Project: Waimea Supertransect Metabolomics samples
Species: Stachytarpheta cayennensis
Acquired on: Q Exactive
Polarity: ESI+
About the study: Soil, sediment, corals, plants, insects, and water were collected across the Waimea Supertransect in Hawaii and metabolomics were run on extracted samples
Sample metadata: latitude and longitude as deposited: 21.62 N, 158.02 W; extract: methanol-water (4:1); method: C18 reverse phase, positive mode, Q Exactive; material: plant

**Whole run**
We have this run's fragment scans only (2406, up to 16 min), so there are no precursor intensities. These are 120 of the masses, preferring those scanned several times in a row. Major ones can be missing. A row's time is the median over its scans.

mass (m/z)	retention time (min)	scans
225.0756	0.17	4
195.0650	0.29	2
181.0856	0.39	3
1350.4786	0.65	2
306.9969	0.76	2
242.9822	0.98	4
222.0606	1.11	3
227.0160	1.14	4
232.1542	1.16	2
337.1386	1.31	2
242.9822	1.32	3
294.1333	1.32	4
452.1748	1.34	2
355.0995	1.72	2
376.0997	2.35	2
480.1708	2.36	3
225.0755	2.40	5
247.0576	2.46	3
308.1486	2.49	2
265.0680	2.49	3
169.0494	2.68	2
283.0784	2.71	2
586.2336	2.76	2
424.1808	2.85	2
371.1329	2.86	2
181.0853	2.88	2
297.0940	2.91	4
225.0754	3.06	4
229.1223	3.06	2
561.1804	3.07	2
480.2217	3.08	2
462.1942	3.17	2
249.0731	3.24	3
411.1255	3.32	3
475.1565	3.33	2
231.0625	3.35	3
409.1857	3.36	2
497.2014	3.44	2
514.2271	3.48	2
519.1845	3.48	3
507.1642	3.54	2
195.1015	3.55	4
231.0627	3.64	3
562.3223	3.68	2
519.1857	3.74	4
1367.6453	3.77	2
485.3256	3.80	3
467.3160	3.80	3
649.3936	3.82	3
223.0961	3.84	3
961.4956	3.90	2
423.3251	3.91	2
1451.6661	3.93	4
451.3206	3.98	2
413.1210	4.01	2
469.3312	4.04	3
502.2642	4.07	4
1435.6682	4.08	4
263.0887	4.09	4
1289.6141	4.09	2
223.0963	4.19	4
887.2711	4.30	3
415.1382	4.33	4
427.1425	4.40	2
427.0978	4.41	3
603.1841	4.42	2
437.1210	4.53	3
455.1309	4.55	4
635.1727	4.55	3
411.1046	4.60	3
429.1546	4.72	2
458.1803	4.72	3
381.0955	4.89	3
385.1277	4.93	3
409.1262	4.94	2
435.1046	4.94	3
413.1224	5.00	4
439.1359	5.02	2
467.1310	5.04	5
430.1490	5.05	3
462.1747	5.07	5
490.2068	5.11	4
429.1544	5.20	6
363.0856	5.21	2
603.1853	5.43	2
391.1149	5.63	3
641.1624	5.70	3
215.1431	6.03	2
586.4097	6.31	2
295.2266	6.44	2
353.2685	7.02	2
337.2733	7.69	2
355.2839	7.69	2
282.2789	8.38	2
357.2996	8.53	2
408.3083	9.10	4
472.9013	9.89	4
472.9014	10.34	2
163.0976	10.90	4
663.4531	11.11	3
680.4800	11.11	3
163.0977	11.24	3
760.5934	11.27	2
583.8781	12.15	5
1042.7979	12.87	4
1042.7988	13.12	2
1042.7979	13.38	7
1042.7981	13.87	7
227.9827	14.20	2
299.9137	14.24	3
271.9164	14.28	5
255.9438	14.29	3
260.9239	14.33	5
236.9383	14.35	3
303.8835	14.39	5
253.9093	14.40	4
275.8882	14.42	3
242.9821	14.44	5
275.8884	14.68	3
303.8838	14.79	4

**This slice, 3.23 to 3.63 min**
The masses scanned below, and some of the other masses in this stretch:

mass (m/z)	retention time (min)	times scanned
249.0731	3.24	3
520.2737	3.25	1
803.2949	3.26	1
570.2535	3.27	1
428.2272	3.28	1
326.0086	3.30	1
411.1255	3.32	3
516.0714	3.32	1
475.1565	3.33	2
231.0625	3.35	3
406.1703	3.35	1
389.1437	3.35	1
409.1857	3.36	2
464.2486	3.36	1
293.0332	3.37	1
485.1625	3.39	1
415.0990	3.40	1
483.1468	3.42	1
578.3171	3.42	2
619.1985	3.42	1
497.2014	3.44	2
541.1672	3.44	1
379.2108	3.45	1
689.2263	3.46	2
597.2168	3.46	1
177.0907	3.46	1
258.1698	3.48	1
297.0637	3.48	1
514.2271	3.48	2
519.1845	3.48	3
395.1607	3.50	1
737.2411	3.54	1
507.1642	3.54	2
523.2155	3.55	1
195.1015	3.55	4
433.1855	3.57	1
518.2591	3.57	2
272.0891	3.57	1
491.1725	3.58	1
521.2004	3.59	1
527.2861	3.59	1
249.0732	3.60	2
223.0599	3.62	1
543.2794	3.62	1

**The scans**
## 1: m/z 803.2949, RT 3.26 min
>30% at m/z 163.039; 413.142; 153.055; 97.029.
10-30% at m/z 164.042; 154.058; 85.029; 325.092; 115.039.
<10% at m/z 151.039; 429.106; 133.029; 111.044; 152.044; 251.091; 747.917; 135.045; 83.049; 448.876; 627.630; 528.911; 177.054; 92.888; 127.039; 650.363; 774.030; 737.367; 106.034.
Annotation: Small ions: 153.055 C8H9O3+, 151.039 C8H7O3+, 115.039 C5H7O3+, 111.044 C6H7O2+, 97.029 C5H5O2+, 85.029 C4H5O2+, 83.049 C5H7O+. No formula scored well. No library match.

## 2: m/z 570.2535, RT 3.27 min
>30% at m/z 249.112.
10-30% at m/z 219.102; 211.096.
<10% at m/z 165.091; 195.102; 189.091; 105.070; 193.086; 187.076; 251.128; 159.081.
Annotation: Likely formula C27H36O12 ([M+NH4]+, ion C27H40NO12+). Class: Lignan glycosides.
Peak formulas, by exact mass:
m/z 165.091 C10H13O2+
m/z 189.091 C12H13O2+
m/z 195.102 C11H15O3+
m/z 211.096 C11H15O4+
m/z 219.102 C13H15O3+
m/z 249.112 C14H17O4+

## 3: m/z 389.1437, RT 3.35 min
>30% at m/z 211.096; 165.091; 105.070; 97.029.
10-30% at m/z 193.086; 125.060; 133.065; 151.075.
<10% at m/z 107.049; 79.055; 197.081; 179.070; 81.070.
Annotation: Likely formula C17H24O10 ([M+H]+, ion C17H25O10+).
Peak formulas, by exact mass:
m/z 79.055 C6H7+
m/z 81.070 C6H9+
m/z 97.029 C5H5O2+
m/z 105.070 C8H9+
m/z 107.049 C7H7O+
m/z 125.060 C7H9O2+
m/z 133.065 C9H9O+
m/z 151.075 C9H11O2+
m/z 165.091 C10H13O2+
m/z 179.070 C10H11O3+
m/z 193.086 C11H13O3+
m/z 197.081 C10H13O4+
m/z 211.096 C11H15O4+

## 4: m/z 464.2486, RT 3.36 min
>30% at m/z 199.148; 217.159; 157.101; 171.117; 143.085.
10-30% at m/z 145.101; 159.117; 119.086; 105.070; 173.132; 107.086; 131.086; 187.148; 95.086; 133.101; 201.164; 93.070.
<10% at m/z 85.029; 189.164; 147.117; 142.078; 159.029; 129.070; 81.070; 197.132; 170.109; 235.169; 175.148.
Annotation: Likely formula C21H34O10 ([M+NH4]+, ion C21H38NO10+).
Peak formulas, by exact mass:
m/z 81.070 C6H9+
m/z 85.029 C4H5O2+
m/z 93.070 C7H9+
m/z 95.086 C7H11+
m/z 105.070 C8H9+
m/z 107.086 C8H11+
m/z 119.086 C9H11+
m/z 129.070 C10H9+
m/z 131.086 C10H11+
m/z 133.101 C10H13+
m/z 143.085 C11H11+
m/z 145.101 C11H13+
m/z 147.117 C11H15+
m/z 157.101 C12H13+
m/z 159.029 C6H7O5+
m/z 159.117 C12H15+
m/z 171.117 C13H15+
m/z 173.132 C13H17+
m/z 175.148 C13H19+
m/z 187.148 C14H19+
m/z 189.164 C14H21+
m/z 197.132 C15H17+
m/z 199.148 C15H19+
m/z 201.164 C15H21+
m/z 217.159 C15H21O+
m/z 235.169 C15H23O2+

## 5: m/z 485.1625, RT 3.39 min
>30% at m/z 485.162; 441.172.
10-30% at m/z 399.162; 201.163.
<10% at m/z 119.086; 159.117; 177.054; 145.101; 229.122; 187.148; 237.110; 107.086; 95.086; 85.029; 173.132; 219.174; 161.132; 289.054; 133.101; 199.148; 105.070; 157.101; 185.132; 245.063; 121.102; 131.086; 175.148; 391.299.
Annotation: Likely formula C20H30O12 ([M+Na]+, ion C20H30NaO12+).
Peak formulas, by exact mass:
m/z 85.029 C4H5O2+
m/z 95.086 C7H11+
m/z 105.070 C8H9+
m/z 107.086 C8H11+
m/z 119.086 C9H11+
m/z 121.102 C9H13+
m/z 131.086 C10H11+
m/z 133.101 C10H13+
m/z 145.101 C11H13+
m/z 157.101 C12H13+
m/z 159.117 C12H15+
m/z 161.132 C12H17+
m/z 173.132 C13H17+
m/z 175.148 C13H19+
m/z 177.054 C10H9O3+
m/z 185.132 C14H17+
m/z 187.148 C14H19+
m/z 199.148 C15H19+
m/z 201.163 C15H21+
m/z 219.174 C15H23O+
m/z 229.122 C15H17O2+
m/z 237.110 C11H18NaO4+
m/z 245.063 C8H14NaO7+
m/z 289.054 C9H14NaO9+
m/z 399.162 C17H28NaO9+ loss of C3H2O3
m/z 441.172 C19H30NaO10+ loss of CO2
m/z 485.162 C20H30NaO12+ precursor

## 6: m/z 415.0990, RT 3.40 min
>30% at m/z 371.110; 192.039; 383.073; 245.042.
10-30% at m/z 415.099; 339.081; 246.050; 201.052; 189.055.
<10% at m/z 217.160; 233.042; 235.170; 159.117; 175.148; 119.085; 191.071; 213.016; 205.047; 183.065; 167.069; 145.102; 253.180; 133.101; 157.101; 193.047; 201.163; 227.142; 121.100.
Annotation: Likely formula C19H20O9 ([M+Na]+, ion C19H20NaO9+).
Peak formulas, by exact mass:
m/z 119.085 C9H11+
m/z 133.101 C10H13+
m/z 145.102 C11H13+
m/z 157.101 C12H13+
m/z 159.117 C12H15+
m/z 183.065 C9H11O4+
m/z 189.055 C11H9O3+
m/z 191.071 C11H11O3+
m/z 192.039 C8H9NaO4+•
m/z 201.052 C10H10NaO3+
m/z 205.047 C9H10NaO4+
m/z 213.016 C10H6NaO4+
m/z 233.042 C10H10NaO5+
m/z 245.042 C11H10NaO5+
m/z 246.050 C11H11NaO5+•
m/z 371.110 C18H20NaO7+ loss of CO2
m/z 415.099 C19H20NaO9+ precursor

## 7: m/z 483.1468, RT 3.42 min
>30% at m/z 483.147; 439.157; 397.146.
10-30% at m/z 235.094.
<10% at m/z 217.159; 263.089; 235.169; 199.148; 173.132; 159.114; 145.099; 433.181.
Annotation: Likely formula C20H28O12 ([M+Na]+, ion C20H28NaO12+).
Peak formulas, by exact mass:
m/z 217.159 C15H21O+
m/z 235.094 C11H16NaO4+
m/z 235.169 C15H23O2+
m/z 263.089 C12H16NaO5+
m/z 397.146 C17H26NaO9+ loss of C3H2O3
m/z 439.157 C19H28NaO10+ loss of CO2
m/z 483.147 C20H28NaO12+ precursor

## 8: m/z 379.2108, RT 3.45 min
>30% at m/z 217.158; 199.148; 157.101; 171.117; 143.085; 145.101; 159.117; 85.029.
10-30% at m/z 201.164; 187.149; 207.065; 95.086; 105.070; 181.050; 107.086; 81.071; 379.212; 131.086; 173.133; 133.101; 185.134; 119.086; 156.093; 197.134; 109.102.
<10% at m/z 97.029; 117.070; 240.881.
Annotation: The ion is C21H31O6+.
Peak formulas, by exact mass:
m/z 81.071 C6H9+
m/z 85.029 C4H5O2+
m/z 95.086 C7H11+
m/z 97.029 C5H5O2+
m/z 105.070 C8H9+
m/z 107.086 C8H11+
m/z 109.102 C8H13+
m/z 117.070 C9H9+
m/z 119.086 C9H11+
m/z 131.086 C10H11+
m/z 133.101 C10H13+
m/z 143.085 C11H11+
m/z 145.101 C11H13+
m/z 156.093 C12H12+•
m/z 157.101 C12H13+
m/z 159.117 C12H15+
m/z 171.117 C13H15+
m/z 173.133 C13H17+
m/z 181.050 C9H9O4+
m/z 187.149 C14H19+
m/z 199.148 C15H19+
m/z 201.164 C15H21+
m/z 207.065 C11H11O4+
m/z 217.158 C15H21O+
m/z 379.212 C21H31O6+ precursor

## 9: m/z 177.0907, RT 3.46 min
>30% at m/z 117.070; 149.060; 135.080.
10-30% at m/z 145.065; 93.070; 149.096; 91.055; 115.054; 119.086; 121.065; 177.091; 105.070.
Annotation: The ion is C11H13O2+.
Peak formulas, by exact mass:
m/z 91.055 C7H7+ loss of C4H6O2
m/z 93.070 C7H9+ loss of C4H4O2
m/z 105.070 C8H9+ loss of C3H4O2
m/z 115.054 C9H7+ loss of C2H6O2
m/z 117.070 C9H9+ loss of C2H4O2
m/z 119.086 C9H11+ loss of C2H2O2
m/z 121.065 C8H9O+ loss of C3H4O
m/z 135.080 C9H11O+ loss of C2H2O
m/z 145.065 C10H9O+ loss of CH4O
m/z 149.060 C9H9O2+ loss of C2H4
m/z 149.096 C10H13O+ loss of CO
m/z 177.091 C11H13O2+ precursor

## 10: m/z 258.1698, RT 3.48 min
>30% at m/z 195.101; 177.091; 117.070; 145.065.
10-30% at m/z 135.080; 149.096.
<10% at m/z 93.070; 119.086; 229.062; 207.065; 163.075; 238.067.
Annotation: Likely formula C13H20O4 ([M+NH4]+, ion C13H24NO4+).
Peak formulas, by exact mass:
m/z 93.070 C7H9+
m/z 117.070 C9H9+
m/z 119.086 C9H11+
m/z 135.080 C9H11O+
m/z 145.065 C10H9O+
m/z 149.096 C10H13O+
m/z 177.091 C11H13O2+
m/z 195.101 C11H15O3+

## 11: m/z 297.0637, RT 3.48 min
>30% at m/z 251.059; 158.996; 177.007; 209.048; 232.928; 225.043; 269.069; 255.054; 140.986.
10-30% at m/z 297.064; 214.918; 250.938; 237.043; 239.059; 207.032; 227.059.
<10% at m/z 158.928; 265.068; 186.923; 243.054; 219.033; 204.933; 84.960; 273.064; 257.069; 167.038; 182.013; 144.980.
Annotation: Mass differences fit CO to 269.069, C2H2O to 255.054, CH2O2 to 251.059, C2H4O2 to 237.043. No formula scored well. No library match.

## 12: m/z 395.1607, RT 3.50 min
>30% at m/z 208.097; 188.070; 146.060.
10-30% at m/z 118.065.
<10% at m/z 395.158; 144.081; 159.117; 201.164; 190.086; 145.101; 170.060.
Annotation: Likely formula C22H22N2O5 ([M+H]+, ion C22H23N2O5+).
Peak formulas, by exact mass:
m/z 118.065 C8H8N+
m/z 144.081 C10H10N+
m/z 146.060 C9H8NO+
m/z 159.117 C12H15+
m/z 188.070 C11H10NO2+
m/z 208.097 C11H14NO3+
m/z 395.158 C22H23N2O5+ precursor

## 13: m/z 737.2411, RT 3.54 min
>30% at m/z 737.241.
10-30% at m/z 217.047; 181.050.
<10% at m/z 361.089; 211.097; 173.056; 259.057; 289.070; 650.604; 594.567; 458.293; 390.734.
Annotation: Likely formula C36H42O15 ([M+Na]+, ion C36H42NaO15+). Class: Lignan glycosides.
Peak formulas, by exact mass:
m/z 181.050 C9H9O4+
m/z 211.097 C11H15O4+
m/z 217.047 C10H10NaO4+
m/z 259.057 C12H12NaO5+
m/z 361.089 C16H18NaO8+
m/z 737.241 C36H42NaO15+ precursor

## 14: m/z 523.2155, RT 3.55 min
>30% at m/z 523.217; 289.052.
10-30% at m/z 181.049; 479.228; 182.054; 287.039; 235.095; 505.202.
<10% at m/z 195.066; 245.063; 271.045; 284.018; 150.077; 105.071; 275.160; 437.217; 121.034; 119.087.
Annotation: Likely formula C24H36O11 ([M+Na]+, ion C24H36NaO11+).

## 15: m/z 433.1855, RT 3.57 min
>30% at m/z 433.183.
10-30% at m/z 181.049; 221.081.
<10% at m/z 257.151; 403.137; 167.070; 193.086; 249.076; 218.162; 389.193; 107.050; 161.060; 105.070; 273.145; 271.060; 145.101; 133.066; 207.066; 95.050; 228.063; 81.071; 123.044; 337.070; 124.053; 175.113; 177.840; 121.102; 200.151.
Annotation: Small ions: 167.070 C9H11O3+, 145.101 C11H13+, 123.044 C7H7O2+, 105.070 C8H9+, 95.050 C6H7O+. No formula scored well. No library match.

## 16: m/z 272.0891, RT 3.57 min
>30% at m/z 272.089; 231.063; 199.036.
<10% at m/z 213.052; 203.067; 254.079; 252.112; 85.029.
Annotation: Best ion formula, uncertain: C13H15NNaO4+. Another ion of the same compound would help confirm this.
Peak formulas, by exact mass:
m/z 199.036 C10H8NaO3+ loss of C3H7NO
m/z 203.067 C10H12NaO3+ loss of C3H3NO
m/z 213.052 C11H10NaO3+ loss of C2H5NO
m/z 231.063 C11H12NaO4+ loss of C2H3N
m/z 254.079 C13H13NNaO3+ loss of H2O
m/z 272.089 C13H15NNaO4+ precursor

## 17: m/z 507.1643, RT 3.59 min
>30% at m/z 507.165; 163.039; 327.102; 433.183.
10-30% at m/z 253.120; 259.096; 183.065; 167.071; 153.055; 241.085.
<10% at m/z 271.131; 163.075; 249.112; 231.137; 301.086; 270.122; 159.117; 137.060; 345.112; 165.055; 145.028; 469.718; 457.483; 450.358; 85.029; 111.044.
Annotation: Mass differences fit C6H12O6 to 327.102. Small ions: 167.071 C9H11O3+, 159.117 C12H15+, 153.055 C8H9O3+, 111.044 C6H7O2+, 85.029 C4H5O2+. No formula scored well. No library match.

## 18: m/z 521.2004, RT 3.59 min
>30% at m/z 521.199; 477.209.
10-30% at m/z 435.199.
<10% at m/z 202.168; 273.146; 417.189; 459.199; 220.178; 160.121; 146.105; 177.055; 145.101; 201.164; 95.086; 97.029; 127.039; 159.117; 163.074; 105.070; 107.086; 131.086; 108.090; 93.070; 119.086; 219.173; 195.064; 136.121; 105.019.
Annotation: Best ion formula, uncertain: C24H34NaO11+. This scan alone may not settle the call.
Peak formulas, by exact mass:
m/z 95.086 C7H11+
m/z 97.029 C5H5O2+
m/z 105.070 C8H9+
m/z 107.086 C8H11+
m/z 127.039 C6H7O3+
m/z 131.086 C10H11+
m/z 145.101 C11H13+
m/z 159.117 C12H15+
m/z 163.074 C8H12NaO2+
m/z 177.055 C10H9O3+
m/z 201.164 C15H21+
m/z 273.146 C15H22NaO3+
m/z 417.189 C21H30NaO7+
m/z 435.199 C21H32NaO8+ loss of C3H2O3
m/z 459.199 C23H32NaO8+ loss of CH2O3
m/z 477.209 C23H34NaO9+ loss of CO2
m/z 521.199 C24H34NaO11+ precursor

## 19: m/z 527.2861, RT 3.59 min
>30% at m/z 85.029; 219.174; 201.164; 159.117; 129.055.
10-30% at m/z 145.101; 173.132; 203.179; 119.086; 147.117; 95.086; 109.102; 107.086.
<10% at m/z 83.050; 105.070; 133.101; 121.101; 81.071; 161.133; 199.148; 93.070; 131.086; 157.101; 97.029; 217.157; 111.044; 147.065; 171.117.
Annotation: Small ions: 173.132 C13H17+, 171.117 C13H15+, 161.133 C12H17+, 159.117 C12H15+, 157.101 C12H13+, 147.117 C11H15+, 147.065 C6H11O4+, 145.101 C11H13+, 133.101 C10H13+, 131.086 C10H11+, 129.055 C6H9O3+, 121.101 C9H13+, 119.086 C9H11+, 111.044 C6H7O2+, 109.102 C8H13+, 107.086 C8H11+, 105.070 C8H9+, 97.029 C5H5O2+, 95.086 C7H11+, 93.070 C7H9+, 85.029 C4H5O2+. Ranked ion formulas (unconfirmed): C27H43O10+ 0.20; C28H39N4O6+ 0.13. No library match.

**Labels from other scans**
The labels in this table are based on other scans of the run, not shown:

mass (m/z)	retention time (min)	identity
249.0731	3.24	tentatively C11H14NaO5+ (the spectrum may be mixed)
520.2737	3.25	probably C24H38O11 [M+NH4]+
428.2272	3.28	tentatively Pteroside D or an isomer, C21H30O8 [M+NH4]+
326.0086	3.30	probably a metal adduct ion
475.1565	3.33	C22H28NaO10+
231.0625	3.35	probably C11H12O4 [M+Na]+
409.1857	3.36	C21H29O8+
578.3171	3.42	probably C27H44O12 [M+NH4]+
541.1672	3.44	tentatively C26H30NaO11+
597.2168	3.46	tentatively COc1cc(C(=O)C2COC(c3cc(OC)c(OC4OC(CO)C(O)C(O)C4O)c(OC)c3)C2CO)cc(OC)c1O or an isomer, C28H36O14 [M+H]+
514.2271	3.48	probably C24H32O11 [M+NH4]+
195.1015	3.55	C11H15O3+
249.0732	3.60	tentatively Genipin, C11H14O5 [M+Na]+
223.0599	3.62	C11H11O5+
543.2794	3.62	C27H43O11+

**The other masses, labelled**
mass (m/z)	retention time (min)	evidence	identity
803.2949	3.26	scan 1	unlabelled
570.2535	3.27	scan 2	probably C27H36O12 [M+NH4]+
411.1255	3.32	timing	probably [M+Na]+ of the molecule that gives 389.1437 (C17H24O10)
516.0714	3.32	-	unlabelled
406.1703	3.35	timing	probably [M+NH4]+ of the molecule that gives 389.1437 (C17H24O10)
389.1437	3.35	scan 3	probably C17H24O10 [M+H]+
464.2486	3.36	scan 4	probably C21H34O10 [M+NH4]+
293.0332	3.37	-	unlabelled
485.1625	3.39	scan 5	probably C20H30O12 [M+Na]+
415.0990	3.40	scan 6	probably C19H20O9 [M+Na]+
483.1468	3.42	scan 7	probably C20H28O12 [M+Na]+
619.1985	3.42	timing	probably [M+Na]+ of the molecule that gives 597.2168 (C28H36O14)
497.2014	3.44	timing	probably [M+H]+ of the molecule that gives 514.2271 (C24H32O11)
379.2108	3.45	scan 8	C21H31O6+
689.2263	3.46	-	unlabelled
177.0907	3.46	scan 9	C11H13O2+
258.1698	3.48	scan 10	probably C13H20O4 [M+NH4]+
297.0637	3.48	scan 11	unlabelled
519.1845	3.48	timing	probably [M+Na]+ of the molecule that gives 514.2271 (C24H32O11)
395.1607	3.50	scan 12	probably C22H22N2O5 [M+H]+
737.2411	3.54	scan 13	probably C36H42O15 [M+Na]+
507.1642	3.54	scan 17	unlabelled
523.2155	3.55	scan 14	probably C24H36O11 [M+Na]+
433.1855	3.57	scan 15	unlabelled
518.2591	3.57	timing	probably [M+NH4]+ of the molecule that gives 523.2155 (C24H36O11)
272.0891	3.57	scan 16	tentatively C13H15NNaO4+
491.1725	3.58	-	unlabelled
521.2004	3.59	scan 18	tentatively C24H34NaO11+
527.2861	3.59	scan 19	unlabelled

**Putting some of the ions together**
- At 3.35 min, 3 masses probably come from one molecule, C17H24O10: 389.1437 [M+H]+, 411.1255 [M+Na]+ and 406.1703 [M+NH4]+.
- At 3.46 min, 2 masses probably come from one molecule, tentatively COc1cc(C(=O)C2COC(c3cc(OC)c(OC4OC(CO)C(O)C(O)C4O)c(OC)c3)C2CO)cc(OC)c1O or an isomer (C28H36O14): 597.2168 [M+H]+ and 619.1985 [M+Na]+.
- At 3.48 min, 3 masses probably come from one molecule, C24H32O11: 514.2271 [M+NH4]+, 497.2014 [M+H]+ and 519.1845 [M+Na]+.
- At 3.55 min, 2 masses probably come from one molecule, C24H36O11: 523.2155 [M+Na]+ and 518.2591 [M+NH4]+.